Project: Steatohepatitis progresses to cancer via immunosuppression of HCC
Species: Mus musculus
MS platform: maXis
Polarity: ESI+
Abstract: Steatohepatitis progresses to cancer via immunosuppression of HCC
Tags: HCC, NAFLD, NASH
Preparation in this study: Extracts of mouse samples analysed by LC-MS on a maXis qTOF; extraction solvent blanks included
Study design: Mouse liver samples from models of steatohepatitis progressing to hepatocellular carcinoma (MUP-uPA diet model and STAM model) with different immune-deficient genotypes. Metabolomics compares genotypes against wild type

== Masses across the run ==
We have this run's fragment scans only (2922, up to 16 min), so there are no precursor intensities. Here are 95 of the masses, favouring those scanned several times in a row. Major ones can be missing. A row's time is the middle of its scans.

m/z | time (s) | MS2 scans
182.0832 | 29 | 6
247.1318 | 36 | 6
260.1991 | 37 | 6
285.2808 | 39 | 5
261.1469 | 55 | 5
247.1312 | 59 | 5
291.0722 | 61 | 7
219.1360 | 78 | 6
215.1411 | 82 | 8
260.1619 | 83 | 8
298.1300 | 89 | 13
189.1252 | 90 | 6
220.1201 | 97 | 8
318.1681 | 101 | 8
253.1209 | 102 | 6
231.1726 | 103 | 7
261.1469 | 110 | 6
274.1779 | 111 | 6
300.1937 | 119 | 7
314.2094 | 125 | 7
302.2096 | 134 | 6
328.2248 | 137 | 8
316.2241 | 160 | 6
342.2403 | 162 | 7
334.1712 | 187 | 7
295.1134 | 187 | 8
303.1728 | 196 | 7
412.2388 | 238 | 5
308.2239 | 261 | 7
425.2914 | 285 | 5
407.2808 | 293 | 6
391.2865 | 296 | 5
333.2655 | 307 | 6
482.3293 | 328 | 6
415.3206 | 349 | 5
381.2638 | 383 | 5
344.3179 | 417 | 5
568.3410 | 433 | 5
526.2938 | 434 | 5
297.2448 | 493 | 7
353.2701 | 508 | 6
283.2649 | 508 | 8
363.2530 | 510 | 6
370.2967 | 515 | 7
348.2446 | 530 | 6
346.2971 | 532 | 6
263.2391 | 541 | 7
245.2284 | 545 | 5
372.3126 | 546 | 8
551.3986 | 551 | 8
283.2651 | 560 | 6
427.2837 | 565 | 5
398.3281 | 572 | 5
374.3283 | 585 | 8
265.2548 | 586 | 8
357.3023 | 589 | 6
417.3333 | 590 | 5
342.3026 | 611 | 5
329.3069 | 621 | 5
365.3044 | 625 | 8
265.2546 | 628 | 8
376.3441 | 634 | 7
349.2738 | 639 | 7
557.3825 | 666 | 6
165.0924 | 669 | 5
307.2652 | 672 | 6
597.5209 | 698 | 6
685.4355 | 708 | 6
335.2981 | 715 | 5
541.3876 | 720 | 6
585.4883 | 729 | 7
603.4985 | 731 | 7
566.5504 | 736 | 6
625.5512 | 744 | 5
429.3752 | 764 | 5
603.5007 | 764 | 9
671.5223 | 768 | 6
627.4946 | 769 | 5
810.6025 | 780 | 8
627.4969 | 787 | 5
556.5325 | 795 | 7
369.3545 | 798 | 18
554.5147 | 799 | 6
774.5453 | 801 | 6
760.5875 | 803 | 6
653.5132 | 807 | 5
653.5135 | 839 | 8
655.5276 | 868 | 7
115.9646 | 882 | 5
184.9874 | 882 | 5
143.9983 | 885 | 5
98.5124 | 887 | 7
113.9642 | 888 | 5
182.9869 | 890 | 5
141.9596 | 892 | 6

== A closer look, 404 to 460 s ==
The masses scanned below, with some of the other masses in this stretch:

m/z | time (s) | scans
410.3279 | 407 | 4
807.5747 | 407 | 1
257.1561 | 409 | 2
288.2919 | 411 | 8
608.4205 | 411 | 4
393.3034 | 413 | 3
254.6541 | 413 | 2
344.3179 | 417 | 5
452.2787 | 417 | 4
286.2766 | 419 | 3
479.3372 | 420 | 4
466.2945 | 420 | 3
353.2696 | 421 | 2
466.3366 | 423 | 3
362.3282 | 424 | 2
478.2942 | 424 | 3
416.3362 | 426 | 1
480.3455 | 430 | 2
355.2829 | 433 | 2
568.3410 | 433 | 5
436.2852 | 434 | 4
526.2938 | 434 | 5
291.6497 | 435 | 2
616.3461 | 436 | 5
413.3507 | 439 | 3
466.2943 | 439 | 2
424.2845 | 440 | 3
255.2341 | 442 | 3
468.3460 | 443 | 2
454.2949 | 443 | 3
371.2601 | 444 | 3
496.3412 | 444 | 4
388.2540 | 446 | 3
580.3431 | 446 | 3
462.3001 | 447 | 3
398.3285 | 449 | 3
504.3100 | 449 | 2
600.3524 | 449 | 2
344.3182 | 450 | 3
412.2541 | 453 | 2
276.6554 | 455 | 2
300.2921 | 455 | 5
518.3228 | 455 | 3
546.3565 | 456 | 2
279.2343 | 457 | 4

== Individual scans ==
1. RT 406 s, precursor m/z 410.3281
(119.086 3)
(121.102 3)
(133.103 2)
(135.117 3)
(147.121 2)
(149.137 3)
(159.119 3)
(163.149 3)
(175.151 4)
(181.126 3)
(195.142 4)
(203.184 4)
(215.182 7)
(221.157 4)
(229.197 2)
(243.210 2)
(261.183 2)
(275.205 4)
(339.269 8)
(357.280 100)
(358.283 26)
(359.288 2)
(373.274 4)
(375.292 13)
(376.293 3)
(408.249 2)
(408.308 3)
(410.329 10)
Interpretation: Likely ChenoDeoxyCholic acid, CC(CCC(=O)O)C1CCC2C3C(O)CC4CC(O)CCC4(C)C3CCC12C or a close isomer (C24H40O4, [M+NH4]+). Estimated probability 0.84. Likely class: Steroids and steroid derivatives.

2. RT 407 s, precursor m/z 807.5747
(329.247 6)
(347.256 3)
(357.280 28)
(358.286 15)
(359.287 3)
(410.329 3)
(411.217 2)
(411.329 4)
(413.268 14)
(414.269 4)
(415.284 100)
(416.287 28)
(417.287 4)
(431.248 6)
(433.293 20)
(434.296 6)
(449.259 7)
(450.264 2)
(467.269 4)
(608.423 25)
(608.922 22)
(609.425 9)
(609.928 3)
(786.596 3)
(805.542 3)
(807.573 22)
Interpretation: Elutes with scan 1, and together they fit one molecule, C24H40O4, as [M+NH4]+ there and [2M+Na]+ here. So this ion is probably C48H80NaO8+.

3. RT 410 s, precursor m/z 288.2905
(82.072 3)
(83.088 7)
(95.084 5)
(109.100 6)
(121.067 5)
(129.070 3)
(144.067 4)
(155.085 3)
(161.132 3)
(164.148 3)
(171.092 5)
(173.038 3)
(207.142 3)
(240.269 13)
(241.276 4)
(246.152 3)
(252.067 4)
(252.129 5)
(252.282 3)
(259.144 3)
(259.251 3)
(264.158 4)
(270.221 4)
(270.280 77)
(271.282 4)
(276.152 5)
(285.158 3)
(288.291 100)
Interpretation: Likely formula C17H37NO2 ([M+H]+, ion C17H38NO2+). Estimated probability 0.79.

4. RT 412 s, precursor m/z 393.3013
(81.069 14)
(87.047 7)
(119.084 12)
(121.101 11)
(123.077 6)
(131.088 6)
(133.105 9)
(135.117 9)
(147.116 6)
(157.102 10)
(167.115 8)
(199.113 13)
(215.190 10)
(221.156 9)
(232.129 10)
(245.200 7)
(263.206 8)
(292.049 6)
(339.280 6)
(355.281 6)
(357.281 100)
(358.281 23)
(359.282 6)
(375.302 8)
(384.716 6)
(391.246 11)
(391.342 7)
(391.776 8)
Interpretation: Tentatively Hyodeoxycholic acid, CC(CCC(=O)O)C1CCC2C3CC(O)C4CC(O)CCC4(C)C3CCC12C or a related isomer (C24H40O4, [M+H]+). Estimated probability 0.56. Likely class: Steroids and steroid derivatives.
Candidates for C24H40O4 [M+H]+, with the chance of each: Hyodeoxycholic acid, CC(CCC(=O)O)C1CCC2C3CC(O)C4CC(O)CCC4(C)C3CCC12C (0.10) | ChenoDeoxyCholic acid, CC(CCC(=O)O)C1CCC2C3C(O)CC4CC(O)CCC4(C)C3CCC12C (0.06) | Deoxycholic acid, CC(CCC(=O)O)C1CCC2C3CCC4CC(O)CCC4(C)C3CC(O)C12C (0.05) | something else (0.79)

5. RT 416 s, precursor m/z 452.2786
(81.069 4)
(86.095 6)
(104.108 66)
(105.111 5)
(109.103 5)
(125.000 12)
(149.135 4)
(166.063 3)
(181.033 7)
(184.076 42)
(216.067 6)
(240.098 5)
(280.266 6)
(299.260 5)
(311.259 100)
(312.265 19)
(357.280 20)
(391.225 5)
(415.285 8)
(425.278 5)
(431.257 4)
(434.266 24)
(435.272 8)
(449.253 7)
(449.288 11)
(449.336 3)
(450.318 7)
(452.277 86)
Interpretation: Peaks explained: 311.259 C19H35O3+, 104.108 C5H14NO+. The ion is C21H43NO7P+. Estimated probability 0.98. Likely class: Glycerophospholipids.

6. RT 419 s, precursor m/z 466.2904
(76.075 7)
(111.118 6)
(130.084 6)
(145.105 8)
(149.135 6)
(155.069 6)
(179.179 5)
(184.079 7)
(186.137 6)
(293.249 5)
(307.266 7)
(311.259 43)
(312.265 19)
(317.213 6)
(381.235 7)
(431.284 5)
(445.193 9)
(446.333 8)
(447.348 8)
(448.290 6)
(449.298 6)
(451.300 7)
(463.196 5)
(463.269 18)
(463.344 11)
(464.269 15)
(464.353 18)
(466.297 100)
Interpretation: Best ion formula, uncertain: C22H45NO7P+. A better scan would help confirm this.

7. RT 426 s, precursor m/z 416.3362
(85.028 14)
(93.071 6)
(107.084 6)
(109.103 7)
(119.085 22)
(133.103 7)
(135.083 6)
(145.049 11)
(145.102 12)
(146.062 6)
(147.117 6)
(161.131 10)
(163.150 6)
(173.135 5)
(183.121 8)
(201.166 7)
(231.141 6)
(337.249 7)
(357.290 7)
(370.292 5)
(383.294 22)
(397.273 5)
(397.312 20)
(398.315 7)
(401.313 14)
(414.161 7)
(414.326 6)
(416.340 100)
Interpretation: Best ion formula, uncertain: C23H46NO5+. A better scan would help confirm this.

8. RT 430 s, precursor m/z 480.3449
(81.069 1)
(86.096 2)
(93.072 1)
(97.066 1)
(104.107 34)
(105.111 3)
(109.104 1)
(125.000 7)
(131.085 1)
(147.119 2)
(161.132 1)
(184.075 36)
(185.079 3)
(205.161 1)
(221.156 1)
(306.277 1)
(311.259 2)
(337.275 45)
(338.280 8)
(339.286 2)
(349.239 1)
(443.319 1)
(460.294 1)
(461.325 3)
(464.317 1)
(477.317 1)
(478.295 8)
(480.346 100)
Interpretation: Probably LPC O-16:1, C24H50NO6P, as [M+H]+. Estimated probability 0.88.

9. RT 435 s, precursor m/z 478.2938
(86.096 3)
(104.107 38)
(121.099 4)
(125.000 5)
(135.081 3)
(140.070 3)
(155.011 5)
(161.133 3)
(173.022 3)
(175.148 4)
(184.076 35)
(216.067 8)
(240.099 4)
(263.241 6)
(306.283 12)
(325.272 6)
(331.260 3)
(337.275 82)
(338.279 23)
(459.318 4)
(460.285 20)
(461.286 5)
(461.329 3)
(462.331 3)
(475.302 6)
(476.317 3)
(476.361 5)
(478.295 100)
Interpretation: The ion is C23H45NO7P+. Estimated probability 1.00. Likely class: Glycerophospholipids.

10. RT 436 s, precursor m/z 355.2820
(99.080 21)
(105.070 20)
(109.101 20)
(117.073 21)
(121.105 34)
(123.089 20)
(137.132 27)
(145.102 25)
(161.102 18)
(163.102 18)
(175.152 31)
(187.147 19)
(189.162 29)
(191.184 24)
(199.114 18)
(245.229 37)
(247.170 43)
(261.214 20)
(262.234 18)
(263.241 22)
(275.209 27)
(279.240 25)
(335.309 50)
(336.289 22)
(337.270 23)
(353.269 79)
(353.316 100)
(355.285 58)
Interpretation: Best ion formula, uncertain: C21H39O4+. A better scan would help confirm this. Much of the strong signal is not assigned to this ion.

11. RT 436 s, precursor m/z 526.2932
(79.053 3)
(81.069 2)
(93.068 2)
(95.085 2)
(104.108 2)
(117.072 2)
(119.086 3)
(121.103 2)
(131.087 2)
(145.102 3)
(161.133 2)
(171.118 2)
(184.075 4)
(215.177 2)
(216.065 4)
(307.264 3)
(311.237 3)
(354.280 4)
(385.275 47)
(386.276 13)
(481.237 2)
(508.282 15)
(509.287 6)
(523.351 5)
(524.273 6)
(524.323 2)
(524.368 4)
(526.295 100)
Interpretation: The ion is C27H45NO7P+. Estimated probability 1.00. Likely class: Glycerophospholipids.

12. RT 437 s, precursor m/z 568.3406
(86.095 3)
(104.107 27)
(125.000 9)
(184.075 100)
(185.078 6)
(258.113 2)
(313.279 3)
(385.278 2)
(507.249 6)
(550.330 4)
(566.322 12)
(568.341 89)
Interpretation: [M+H]+ of LPC 22:6, C30H50NO7P (rule-based lipid annotation). Double-bond position and branching are not determined.

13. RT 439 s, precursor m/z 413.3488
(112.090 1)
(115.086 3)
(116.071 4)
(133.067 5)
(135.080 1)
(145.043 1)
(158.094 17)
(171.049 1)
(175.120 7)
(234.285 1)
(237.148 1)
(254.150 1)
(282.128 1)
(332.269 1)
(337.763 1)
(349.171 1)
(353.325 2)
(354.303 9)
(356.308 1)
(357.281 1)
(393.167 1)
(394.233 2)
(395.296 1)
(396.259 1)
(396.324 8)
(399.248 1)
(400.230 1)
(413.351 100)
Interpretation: Likely formula C22H44N4O3 ([M+H]+, ion C22H45N4O3+). Estimated probability 0.88. Likely class: Carboxylic acids and derivatives.
Candidates for C22H44N4O3 [M+H]+, with the chance of each: C16:0 N-Acyl Arginine, CCCCCCCCCCCCCCCC(=O)NC(CCCN=C(N)N)C(=O)O (0.15) | something else (0.85)

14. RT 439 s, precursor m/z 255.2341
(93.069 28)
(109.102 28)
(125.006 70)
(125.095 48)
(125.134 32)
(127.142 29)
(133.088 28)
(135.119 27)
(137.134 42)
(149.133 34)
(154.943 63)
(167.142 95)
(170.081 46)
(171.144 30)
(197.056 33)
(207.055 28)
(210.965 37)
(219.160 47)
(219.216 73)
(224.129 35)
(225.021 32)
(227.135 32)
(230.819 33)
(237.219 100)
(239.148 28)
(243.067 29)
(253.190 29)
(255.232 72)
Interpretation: The ion is C16H31O2+. A better scan would help confirm this. Much of the strong signal is not assigned to this ion.

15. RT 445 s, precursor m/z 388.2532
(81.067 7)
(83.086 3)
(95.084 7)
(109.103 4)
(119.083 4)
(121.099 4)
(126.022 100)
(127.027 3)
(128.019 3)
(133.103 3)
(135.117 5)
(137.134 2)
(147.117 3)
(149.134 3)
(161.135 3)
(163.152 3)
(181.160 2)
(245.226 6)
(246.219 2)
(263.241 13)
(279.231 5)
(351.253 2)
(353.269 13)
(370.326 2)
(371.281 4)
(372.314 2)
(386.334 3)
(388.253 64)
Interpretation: Likely formula C20H37NO4S ([M+H]+, ion C20H38NO4S+). Estimated probability 0.95. Likely class: Fatty Acyls.

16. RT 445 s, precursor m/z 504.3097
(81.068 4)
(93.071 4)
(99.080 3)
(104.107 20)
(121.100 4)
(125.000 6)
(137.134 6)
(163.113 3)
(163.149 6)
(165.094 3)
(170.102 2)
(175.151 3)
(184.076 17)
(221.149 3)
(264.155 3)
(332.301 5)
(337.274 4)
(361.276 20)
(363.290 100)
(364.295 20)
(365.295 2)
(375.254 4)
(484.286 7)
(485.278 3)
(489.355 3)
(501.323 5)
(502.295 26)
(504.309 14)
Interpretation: Peaks explained: 363.290 C23H39O3+, 361.276 C23H37O3+, 163.149 C12H19+, 137.134 C10H17+, 125.000 C2H6O4P+, 104.107 C5H14NO+. The ion is C25H47NO7P+. Estimated probability 1.00. Likely class: Glycerophospholipids.

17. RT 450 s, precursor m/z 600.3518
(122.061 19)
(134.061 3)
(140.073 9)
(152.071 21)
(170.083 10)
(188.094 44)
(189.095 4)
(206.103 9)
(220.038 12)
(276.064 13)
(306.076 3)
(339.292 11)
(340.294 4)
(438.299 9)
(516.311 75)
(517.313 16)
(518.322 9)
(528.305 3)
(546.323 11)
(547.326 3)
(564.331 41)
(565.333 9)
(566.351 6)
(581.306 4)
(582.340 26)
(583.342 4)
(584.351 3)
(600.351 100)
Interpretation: Tentative formulas, best first: C29H50N3O10+ 0.46. Precursor loses H2O to 582.340, 2 H2O to 564.331, 3 H2O to 546.323, C6H10O5 to 438.299.

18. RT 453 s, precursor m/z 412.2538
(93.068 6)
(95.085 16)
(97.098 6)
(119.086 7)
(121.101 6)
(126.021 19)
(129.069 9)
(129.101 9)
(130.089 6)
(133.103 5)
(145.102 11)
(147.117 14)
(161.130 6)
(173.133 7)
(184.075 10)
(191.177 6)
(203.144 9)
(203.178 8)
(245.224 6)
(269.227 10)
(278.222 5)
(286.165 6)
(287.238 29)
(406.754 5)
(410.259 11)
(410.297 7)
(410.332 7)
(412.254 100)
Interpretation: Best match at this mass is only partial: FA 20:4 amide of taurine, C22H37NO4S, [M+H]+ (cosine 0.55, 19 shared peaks). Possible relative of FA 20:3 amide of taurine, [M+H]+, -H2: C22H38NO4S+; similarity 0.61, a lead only. By mass alone: 173.133 C13H17+, 145.102 C11H13+, 133.103 C10H13+.

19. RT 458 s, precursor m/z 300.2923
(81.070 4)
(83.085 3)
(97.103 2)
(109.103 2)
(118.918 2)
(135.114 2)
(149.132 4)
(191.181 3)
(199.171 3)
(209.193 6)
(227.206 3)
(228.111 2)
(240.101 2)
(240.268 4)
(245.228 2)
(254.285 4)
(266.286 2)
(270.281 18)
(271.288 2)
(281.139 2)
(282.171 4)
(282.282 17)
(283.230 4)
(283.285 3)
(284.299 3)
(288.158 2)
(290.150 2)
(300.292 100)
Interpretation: The ion is C18H38NO2+. Estimated probability 0.98.

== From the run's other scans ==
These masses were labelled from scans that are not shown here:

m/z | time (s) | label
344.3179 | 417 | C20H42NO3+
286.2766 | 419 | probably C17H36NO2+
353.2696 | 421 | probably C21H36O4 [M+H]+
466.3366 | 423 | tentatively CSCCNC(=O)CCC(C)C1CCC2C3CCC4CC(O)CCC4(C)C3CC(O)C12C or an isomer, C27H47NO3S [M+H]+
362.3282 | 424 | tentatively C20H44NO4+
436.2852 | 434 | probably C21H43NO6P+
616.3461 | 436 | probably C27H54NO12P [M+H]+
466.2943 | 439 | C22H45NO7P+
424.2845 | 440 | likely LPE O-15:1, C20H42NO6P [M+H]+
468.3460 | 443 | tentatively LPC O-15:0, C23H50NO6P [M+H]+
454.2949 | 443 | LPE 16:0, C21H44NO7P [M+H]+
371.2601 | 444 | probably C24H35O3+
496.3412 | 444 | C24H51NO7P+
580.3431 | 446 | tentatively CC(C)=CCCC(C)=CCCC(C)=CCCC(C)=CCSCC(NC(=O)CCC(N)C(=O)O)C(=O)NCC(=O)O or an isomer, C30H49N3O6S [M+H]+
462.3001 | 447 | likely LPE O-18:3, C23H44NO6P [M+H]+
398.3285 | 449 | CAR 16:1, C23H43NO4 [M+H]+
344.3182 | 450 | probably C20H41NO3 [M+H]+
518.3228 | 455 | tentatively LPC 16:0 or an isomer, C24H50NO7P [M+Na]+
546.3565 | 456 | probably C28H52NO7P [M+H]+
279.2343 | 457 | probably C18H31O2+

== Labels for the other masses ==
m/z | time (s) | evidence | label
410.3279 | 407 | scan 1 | likely ChenoDeoxyCholic acid or an isomer, C24H40O4 [M+NH4]+
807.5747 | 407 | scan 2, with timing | probably [2M+Na]+ of the molecule that gives 410.3279 (likely ChenoDeoxyCholic acid or an isomer)
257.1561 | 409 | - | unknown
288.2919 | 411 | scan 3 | probably C17H37NO2 [M+H]+
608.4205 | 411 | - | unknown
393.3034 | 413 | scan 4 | tentatively Hyodeoxycholic acid or an isomer, C24H40O4 [M+H]+
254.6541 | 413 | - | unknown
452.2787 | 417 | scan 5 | C21H43NO7P+
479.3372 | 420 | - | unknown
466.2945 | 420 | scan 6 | tentatively C22H45NO7P+
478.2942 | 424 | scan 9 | C23H45NO7P+
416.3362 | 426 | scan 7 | tentatively C23H46NO5+
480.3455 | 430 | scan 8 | likely LPC O-16:1, C24H50NO6P [M+H]+
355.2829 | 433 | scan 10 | tentatively C21H39O4+ (the spectrum may be mixed)
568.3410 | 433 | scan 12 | LPC 22:6, C30H50NO7P [M+H]+
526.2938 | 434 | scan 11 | C27H45NO7P+
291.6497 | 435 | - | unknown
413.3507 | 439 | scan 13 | probably C22H44N4O3 [M+H]+
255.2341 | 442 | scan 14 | probably C16H31O2+ (the spectrum may be mixed)
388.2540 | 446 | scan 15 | probably C20H37NO4S [M+H]+
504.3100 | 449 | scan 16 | C25H47NO7P+
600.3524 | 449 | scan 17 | unknown
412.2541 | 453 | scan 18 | unknown
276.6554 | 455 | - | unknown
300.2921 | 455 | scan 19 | C18H38NO2+

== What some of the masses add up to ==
- At 407 s, 2 masses probably come from one molecule, likely ChenoDeoxyCholic acid or an isomer (C24H40O4): 410.3279 [M+NH4]+ and 807.5747 [2M+Na]+.